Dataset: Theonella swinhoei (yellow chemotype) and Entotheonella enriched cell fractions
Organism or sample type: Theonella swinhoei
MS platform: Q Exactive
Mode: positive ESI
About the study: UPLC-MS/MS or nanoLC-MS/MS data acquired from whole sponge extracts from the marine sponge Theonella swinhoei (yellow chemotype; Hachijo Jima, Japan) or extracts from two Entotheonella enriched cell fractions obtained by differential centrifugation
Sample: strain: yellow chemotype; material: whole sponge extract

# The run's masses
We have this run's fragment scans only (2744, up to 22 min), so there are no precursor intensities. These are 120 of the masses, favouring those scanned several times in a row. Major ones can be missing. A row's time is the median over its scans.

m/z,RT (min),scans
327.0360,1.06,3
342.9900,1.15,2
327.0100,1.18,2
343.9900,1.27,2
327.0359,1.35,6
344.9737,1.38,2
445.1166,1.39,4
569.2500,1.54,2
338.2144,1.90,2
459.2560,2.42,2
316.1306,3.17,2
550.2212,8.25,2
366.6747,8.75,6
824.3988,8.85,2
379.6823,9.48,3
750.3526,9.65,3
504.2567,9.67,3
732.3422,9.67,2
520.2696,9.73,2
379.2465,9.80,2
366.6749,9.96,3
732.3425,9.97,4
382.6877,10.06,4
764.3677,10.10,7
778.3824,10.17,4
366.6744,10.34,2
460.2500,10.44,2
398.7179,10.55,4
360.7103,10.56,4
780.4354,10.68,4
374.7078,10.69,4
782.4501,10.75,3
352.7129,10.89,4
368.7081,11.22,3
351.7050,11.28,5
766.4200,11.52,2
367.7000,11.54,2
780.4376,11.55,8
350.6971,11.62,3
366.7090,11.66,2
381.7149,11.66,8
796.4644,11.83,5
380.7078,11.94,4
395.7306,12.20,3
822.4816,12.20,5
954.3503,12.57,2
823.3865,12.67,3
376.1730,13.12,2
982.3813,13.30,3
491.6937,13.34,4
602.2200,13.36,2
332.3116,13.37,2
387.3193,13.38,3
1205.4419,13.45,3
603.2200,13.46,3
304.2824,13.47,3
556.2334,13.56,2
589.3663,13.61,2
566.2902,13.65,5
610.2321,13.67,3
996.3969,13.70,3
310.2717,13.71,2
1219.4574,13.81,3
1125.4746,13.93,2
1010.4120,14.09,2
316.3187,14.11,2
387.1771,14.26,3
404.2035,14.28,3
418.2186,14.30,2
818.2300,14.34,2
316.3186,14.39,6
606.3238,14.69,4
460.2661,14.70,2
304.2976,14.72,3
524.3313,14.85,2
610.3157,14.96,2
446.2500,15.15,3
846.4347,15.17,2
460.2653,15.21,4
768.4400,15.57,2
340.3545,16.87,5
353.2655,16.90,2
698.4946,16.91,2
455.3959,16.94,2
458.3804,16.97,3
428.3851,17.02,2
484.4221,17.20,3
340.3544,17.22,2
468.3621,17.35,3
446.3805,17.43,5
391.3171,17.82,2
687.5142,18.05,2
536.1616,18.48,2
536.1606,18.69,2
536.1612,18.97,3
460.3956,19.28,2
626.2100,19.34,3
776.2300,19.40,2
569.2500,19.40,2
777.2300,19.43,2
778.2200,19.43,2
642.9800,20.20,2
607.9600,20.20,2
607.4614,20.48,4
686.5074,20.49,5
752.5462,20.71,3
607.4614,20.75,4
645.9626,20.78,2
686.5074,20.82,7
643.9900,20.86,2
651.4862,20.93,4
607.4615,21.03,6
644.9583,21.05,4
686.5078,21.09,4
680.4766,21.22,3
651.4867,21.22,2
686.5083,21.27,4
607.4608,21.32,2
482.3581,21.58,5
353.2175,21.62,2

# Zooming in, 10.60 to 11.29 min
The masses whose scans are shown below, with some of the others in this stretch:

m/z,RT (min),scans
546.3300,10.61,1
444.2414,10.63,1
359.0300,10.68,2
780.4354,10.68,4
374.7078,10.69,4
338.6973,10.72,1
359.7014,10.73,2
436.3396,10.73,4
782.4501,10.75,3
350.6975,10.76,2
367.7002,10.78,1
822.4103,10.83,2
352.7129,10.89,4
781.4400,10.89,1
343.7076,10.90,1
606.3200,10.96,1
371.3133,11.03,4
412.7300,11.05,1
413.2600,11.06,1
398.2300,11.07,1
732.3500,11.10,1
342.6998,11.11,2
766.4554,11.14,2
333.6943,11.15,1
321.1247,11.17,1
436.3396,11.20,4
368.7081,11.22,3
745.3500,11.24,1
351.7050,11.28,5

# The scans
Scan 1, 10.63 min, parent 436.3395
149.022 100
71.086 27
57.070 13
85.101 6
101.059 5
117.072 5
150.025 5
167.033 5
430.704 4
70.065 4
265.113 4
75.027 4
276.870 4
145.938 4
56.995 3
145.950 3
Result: Assigned ions: 167.033 C8H7O4+, 149.022 C8H5O3+, 101.059 C5H9O2+, 85.101 C6H13+, 71.086 C5H11+, 57.070 C4H9+. [M+NH4]+ of C26H42O4; probably Diisononyl phthalate, CC(C)CCCCCCOC(=O)c1ccccc1C(=O)OCCCCCCC(C)C or a near isomer. Estimated probability 0.84. Class: Benzene and substituted derivatives.
Chance of each structure for C26H42O4 [M+NH4]+: 0.40 Diisononyl phthalate, CC(C)CCCCCCOC(=O)c1ccccc1C(=O)OCCCCCCC(C)C | 0.06 Bis(3,5,5-trimethylhexyl) phthalate, CC(CCOC(=O)c1ccccc1C(=O)OCCC(C)CC(C)(C)C)CC(C)(C)C | 0.04 Dinonyl phthalate, CCCCCCCCCOC(=O)c1ccccc1C(=O)OCCCCCCCCC | 0.50 something else

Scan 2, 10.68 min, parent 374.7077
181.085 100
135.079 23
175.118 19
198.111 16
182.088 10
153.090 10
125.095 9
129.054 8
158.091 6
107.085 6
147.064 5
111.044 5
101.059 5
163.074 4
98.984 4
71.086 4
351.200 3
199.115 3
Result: By mass alone: 158.091 C6H12N3O2+, 135.079 C9H11O+, 129.054 C6H9O3+, 125.095 C8H13O+, 107.085 C8H11+. No formula scored well. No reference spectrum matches.

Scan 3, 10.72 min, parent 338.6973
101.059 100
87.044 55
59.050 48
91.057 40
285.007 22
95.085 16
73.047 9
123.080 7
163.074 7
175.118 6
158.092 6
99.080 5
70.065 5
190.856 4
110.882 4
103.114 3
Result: By mass alone: 123.080 C8H11O+, 101.059 C5H9O2+, 95.085 C7H11+, 87.044 C4H7O2+. No formula scored well. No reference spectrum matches.

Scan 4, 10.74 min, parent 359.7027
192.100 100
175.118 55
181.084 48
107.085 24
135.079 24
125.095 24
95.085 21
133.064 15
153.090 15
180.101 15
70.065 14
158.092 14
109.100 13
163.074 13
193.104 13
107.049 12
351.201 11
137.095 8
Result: By mass alone: 158.092 C6H12N3O2+, 125.095 C8H13O+, 107.085 C8H11+, 95.085 C7H11+, 70.065 C4H8N+. No formula scored well. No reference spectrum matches.

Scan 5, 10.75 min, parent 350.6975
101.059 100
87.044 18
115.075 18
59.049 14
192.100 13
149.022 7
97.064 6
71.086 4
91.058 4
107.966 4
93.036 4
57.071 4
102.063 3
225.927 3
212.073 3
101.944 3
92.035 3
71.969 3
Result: By mass alone: 115.075 C6H11O2+, 101.059 C5H9O2+, 97.064 C6H9O+, 87.044 C4H7O2+, 59.049 C3H7O+. No formula scored well. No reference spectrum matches.

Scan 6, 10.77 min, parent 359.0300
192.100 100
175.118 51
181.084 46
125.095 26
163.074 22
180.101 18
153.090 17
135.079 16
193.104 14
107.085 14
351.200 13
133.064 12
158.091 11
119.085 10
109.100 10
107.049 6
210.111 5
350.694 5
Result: By mass alone: 135.079 C9H11O+, 119.085 C9H11+, 109.100 C8H13+, 107.085 C8H11+, 107.049 C7H7O+. No formula scored well. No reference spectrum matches.

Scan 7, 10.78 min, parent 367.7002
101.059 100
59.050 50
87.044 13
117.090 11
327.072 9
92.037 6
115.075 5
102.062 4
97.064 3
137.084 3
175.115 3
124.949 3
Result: By mass alone: 117.090 C6H13O2+, 115.075 C6H11O2+, 101.059 C5H9O2+, 87.044 C4H7O2+. No formula scored well. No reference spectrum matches.

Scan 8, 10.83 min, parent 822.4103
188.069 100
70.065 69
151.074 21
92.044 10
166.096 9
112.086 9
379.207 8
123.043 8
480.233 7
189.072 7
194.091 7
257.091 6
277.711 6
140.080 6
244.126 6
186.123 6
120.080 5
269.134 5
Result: By mass alone: 123.043 C7H7O2+, 120.080 C8H10N+, 112.086 C5H10N3+, 70.065 C4H8N+. No formula scored well. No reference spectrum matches.

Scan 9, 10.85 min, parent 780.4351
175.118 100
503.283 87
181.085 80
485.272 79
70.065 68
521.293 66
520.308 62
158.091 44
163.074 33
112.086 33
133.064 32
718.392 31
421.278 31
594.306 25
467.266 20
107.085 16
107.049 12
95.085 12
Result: Fragments: 181.085 C10H13O3+, 175.118 C6H15N4O2+, 70.065 C4H8N+. Tentatively 13-des-O-methylonnamide A, C=C1CC(OC)(C(O)C(=O)NC2OCOC3C2OC(CC(O)CCCC=CC=CC=CC(=O)NC(CCCNC(=N)N)C(=O)O)C(C)(C)C3O)OC(C)C1C or a related isomer (C38H61N5O12, [M+H]+). Estimated probability 0.51.
Chance of each structure for C38H61N5O12 [M+H]+: 0.09 13-des-O-methylonnamide A, C=C1CC(OC)(C(O)C(=O)NC2OCOC3C2OC(CC(O)CCCC=CC=CC=CC(=O)NC(CCCNC(=N)N)C(=O)O)C(C)(C)C3O)OC(C)C1C | 0.04 icadamide C, C=C1CC(OC)(C(O)C(=O)NC2OCOC3C2OC(CC(C=CCC=CC=CC(=O)NC(CCCNC(=N)N)C(=O)O)OC)C(C)(C)C3OC)OC(C)C1C | 0.03 pseudoonnamide A, C=C1CC(O)(C(O)C(=O)NC2OCOC3C2OC(CC(O)CCCC=CC=CC=CC(=O)NC(CCCNC(=N)N)C(=O)O)C(C)(C)C3OC)OC(C)C1C | 0.84 something else

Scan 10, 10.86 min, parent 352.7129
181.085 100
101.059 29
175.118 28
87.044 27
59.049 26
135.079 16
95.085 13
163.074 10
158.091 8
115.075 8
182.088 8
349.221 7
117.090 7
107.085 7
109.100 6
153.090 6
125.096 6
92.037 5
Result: By mass alone: 115.075 C6H11O2+, 101.059 C5H9O2+, 95.085 C7H11+, 87.044 C4H7O2+, 59.049 C3H7O+. No formula scored well. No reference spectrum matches.

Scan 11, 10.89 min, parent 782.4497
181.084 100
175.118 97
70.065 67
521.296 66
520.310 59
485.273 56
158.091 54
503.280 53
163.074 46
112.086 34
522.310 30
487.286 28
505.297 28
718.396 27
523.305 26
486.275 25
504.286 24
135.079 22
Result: Ion C38H64N5O12+, likely [M+H]+ of C38H63N5O12; structure open. Estimated probability 0.91. Class: Carboxylic acids and derivatives.
Chance of each structure for C38H63N5O12 [M+H]+: 0.10 C=C1CC(OC)(C(O)C(=O)NC2OCOC3C2OC(CC(CCCC=CC=CC(=O)NC(CCCNC(=N)N)C(=O)O)OC)C(C)(C)C3OC)OC(C)C1C (in silico) | 0.05 C=C1CC(OC)(C(O)C(=O)NC2OCOC3C2OC(CC(O)CCCCCC=CC=CC(=O)NC(CCCN=C(N)N)C(=O)O)C(C)(C)C3O)OC(C)C1C | 0.85 something else

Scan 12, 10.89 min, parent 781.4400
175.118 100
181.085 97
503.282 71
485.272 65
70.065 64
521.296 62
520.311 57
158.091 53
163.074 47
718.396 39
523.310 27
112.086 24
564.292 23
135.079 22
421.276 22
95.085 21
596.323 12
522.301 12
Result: Tentative composition C38H62N5O12+. What was isolated is the M+1 isotope of that ion. Estimated probability 0.67.

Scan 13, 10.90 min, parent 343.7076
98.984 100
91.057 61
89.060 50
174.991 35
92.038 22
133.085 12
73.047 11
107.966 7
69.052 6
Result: By mass alone: 133.085 C6H13O3+, 89.060 C4H9O2+. No formula scored well. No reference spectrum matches.

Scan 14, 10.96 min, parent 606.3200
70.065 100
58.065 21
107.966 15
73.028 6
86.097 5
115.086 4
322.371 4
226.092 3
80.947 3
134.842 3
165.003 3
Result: Fragments: 70.065 C4H8N+, 58.065 C3H8N+. Tentative composition C28H44N7O8+. Estimated probability 0.58.
Chance of each structure for C28H43N7O8 [M+H]+: 0.43 nazumamide A, CCC(NC(=O)C(NC(=O)C1CCCN1C(=O)C(CCCNC(=N)N)NC(=O)c1cc(O)ccc1O)C(C)CC)C(=O)O | 0.57 something else

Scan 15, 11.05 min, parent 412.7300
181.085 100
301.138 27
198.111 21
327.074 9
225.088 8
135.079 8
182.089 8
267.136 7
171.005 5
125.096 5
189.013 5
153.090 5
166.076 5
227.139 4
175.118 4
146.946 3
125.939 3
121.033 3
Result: By mass alone: 135.079 C9H11O+, 125.096 C8H13O+. No formula scored well. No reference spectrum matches.

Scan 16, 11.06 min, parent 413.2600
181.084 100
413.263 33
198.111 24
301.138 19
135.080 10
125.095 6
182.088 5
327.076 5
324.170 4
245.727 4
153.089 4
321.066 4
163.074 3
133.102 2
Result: By mass alone: 135.080 C9H11O+, 125.095 C8H13O+. No formula scored well. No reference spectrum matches.

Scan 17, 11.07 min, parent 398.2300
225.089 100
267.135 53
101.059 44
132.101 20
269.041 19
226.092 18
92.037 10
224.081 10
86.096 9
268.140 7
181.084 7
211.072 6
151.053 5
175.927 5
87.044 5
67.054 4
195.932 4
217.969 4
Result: By mass alone: 132.101 C6H14NO2+, 101.059 C5H9O2+, 86.096 C5H12N+. No formula scored well. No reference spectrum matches.

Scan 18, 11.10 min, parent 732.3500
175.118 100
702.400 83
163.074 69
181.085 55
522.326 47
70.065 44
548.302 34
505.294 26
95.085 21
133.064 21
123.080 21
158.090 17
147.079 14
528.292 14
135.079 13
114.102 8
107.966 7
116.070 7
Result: By mass alone: 123.080 C8H11O+, 116.070 C5H10NO2+, 114.102 C5H12N3+, 95.085 C7H11+, 70.065 C4H8N+. No formula scored well. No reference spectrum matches.

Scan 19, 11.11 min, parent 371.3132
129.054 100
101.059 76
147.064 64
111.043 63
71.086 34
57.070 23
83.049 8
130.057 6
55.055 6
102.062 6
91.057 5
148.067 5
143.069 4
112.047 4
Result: Fragment formulas: 129.054 C6H9O3+, 101.059 C5H9O2+. [M+H]+, C22H42O4, CCCCC(CC)COC(=O)CCCCC(=O)OCC(CC)CCCC, Di(2-ethylhexyl) adipate [level 2]. Class: Fatty Acyls.

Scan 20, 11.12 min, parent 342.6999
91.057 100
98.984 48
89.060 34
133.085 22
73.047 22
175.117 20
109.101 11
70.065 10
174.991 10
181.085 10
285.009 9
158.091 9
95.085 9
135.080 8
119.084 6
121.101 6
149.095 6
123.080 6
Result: By mass alone: 133.085 C6H13O3+, 109.101 C8H13+, 95.085 C7H11+, 89.060 C4H9O2+, 70.065 C4H8N+. No formula scored well. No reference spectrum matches.

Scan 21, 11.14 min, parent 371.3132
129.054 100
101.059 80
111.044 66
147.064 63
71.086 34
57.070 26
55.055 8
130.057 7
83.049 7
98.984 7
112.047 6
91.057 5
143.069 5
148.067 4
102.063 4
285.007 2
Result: Fragments: 147.064 C6H11O4+, 129.054 C6H9O3+, 111.044 C6H7O2+, 101.059 C5H9O2+, 71.086 C5H11+, 57.070 C4H9+. [M+H]+, C22H42O4, CCCCC(CC)COC(=O)CCCCC(=O)OCC(CC)CCCC, Di(2-ethylhexyl) adipate [level 2]. Compound class: Lipids and lipid-like molecules > Fatty Acyls.

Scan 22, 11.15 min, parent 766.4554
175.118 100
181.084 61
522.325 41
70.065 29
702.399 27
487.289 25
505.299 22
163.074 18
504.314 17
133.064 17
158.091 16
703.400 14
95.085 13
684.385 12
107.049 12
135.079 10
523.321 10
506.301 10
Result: By mass alone: 158.091 C6H12N3O2+, 107.049 C7H7O+, 95.085 C7H11+, 70.065 C4H8N+. No formula scored well. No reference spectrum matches.

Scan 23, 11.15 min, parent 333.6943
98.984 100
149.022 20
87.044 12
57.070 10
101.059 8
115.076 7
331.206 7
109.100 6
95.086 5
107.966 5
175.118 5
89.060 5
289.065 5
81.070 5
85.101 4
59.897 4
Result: By mass alone: 109.100 C8H13+, 101.059 C5H9O2+, 87.044 C4H7O2+. No formula scored well. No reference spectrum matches.

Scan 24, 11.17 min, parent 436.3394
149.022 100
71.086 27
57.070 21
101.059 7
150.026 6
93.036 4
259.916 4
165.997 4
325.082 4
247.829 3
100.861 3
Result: Assigned ions: 149.022 C8H5O3+, 71.086 C5H11+. [M+NH4]+ of C26H42O4; probably Diisononyl phthalate, CC(C)CCCCCCOC(=O)c1ccccc1C(=O)OCCCCCCC(C)C or a near isomer. Estimated probability 0.86. Class: Benzene and substituted derivatives.
Chance of each structure for C26H42O4 [M+NH4]+: 0.40 Diisononyl phthalate, CC(C)CCCCCCOC(=O)c1ccccc1C(=O)OCCCCCCC(C)C | 0.06 Bis(3,5,5-trimethylhexyl) phthalate, CC(CCOC(=O)c1ccccc1C(=O)OCCC(C)CC(C)(C)C)CC(C)(C)C | 0.04 Dinonyl phthalate, CCCCCCCCCOC(=O)c1ccccc1C(=O)OCCCCCCCCC | 0.50 something else

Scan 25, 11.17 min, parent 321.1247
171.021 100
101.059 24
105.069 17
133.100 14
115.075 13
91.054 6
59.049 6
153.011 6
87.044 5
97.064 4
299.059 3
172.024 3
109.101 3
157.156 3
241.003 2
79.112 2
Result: Fragments: 171.021 C6H7N2O2S+, 105.069 C8H9+, 101.059 C5H9O2+. Ion C16H21N2O3S+, likely [M+H]+ of C16H20N2O3S; structure open. Estimated probability 0.75.
Chance of each structure for C16H20N2O3S [M+H]+: 0.09 CCCOc1ccc(Cc2c(O)nc(SC)[nH]c2=O)cc1C | 0.07 CCCCOc1ccc(Cc2c(O)nc(SC)[nH]c2=O)cc1 | 0.84 something else

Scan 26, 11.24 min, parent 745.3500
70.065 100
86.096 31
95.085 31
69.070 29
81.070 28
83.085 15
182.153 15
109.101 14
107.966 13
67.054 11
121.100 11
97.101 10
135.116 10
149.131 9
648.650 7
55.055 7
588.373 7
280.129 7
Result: By mass alone: 95.085 C7H11+, 86.096 C5H12N+, 81.070 C6H9+, 70.065 C4H8N+, 69.070 C5H9+. No formula scored well. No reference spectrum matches.

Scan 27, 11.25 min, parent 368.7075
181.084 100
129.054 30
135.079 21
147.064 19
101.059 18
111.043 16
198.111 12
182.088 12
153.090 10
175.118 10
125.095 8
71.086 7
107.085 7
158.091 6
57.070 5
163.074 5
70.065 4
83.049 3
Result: By mass alone: 129.054 C6H9O3+, 125.095 C8H13O+, 111.043 C6H7O2+, 101.059 C5H9O2+, 71.086 C5H11+. No formula scored well. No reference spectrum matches.

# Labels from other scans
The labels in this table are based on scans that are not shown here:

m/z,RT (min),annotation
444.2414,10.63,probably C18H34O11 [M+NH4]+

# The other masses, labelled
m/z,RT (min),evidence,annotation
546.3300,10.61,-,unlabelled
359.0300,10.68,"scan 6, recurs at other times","unlabelled (perhaps background, or a peak's tail)"
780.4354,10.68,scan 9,"tentatively 13-des-O-methylonnamide A or an isomer, C38H61N5O12 [M+H]+"
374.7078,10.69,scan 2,unlabelled
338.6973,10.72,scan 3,unlabelled
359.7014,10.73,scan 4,unlabelled
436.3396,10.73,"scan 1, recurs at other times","likely Diisononyl phthalate or an isomer, C26H42O4 [M+NH4]+, usually a lab contaminant (perhaps background, or a peak's tail)"
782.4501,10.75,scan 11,probably C38H63N5O12 [M+H]+
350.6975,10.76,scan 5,unlabelled
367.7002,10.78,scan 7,unlabelled
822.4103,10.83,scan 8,unlabelled
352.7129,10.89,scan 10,unlabelled
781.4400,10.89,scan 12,perhaps an isotope peak of C38H62N5O12+
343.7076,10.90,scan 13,unlabelled
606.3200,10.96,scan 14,tentatively C28H44N7O8+
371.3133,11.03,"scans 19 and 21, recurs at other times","putatively Di(2-ethylhexyl) adipate, C22H42O4 [M+H]+, usually a lab contaminant (perhaps background, or a peak's tail)"
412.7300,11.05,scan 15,unlabelled
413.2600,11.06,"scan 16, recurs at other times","unlabelled (perhaps background, or a peak's tail)"
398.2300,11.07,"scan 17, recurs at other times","unlabelled (perhaps background, or a peak's tail)"
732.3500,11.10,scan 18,unlabelled
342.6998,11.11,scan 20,unlabelled
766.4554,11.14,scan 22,unlabelled
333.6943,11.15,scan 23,unlabelled
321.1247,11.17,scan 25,probably C16H20N2O3S [M+H]+
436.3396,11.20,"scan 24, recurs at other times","likely Diisononyl phthalate or an isomer, C26H42O4 [M+NH4]+, usually a lab contaminant (perhaps background, or a peak's tail)"
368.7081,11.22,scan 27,unlabelled
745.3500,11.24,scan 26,unlabelled
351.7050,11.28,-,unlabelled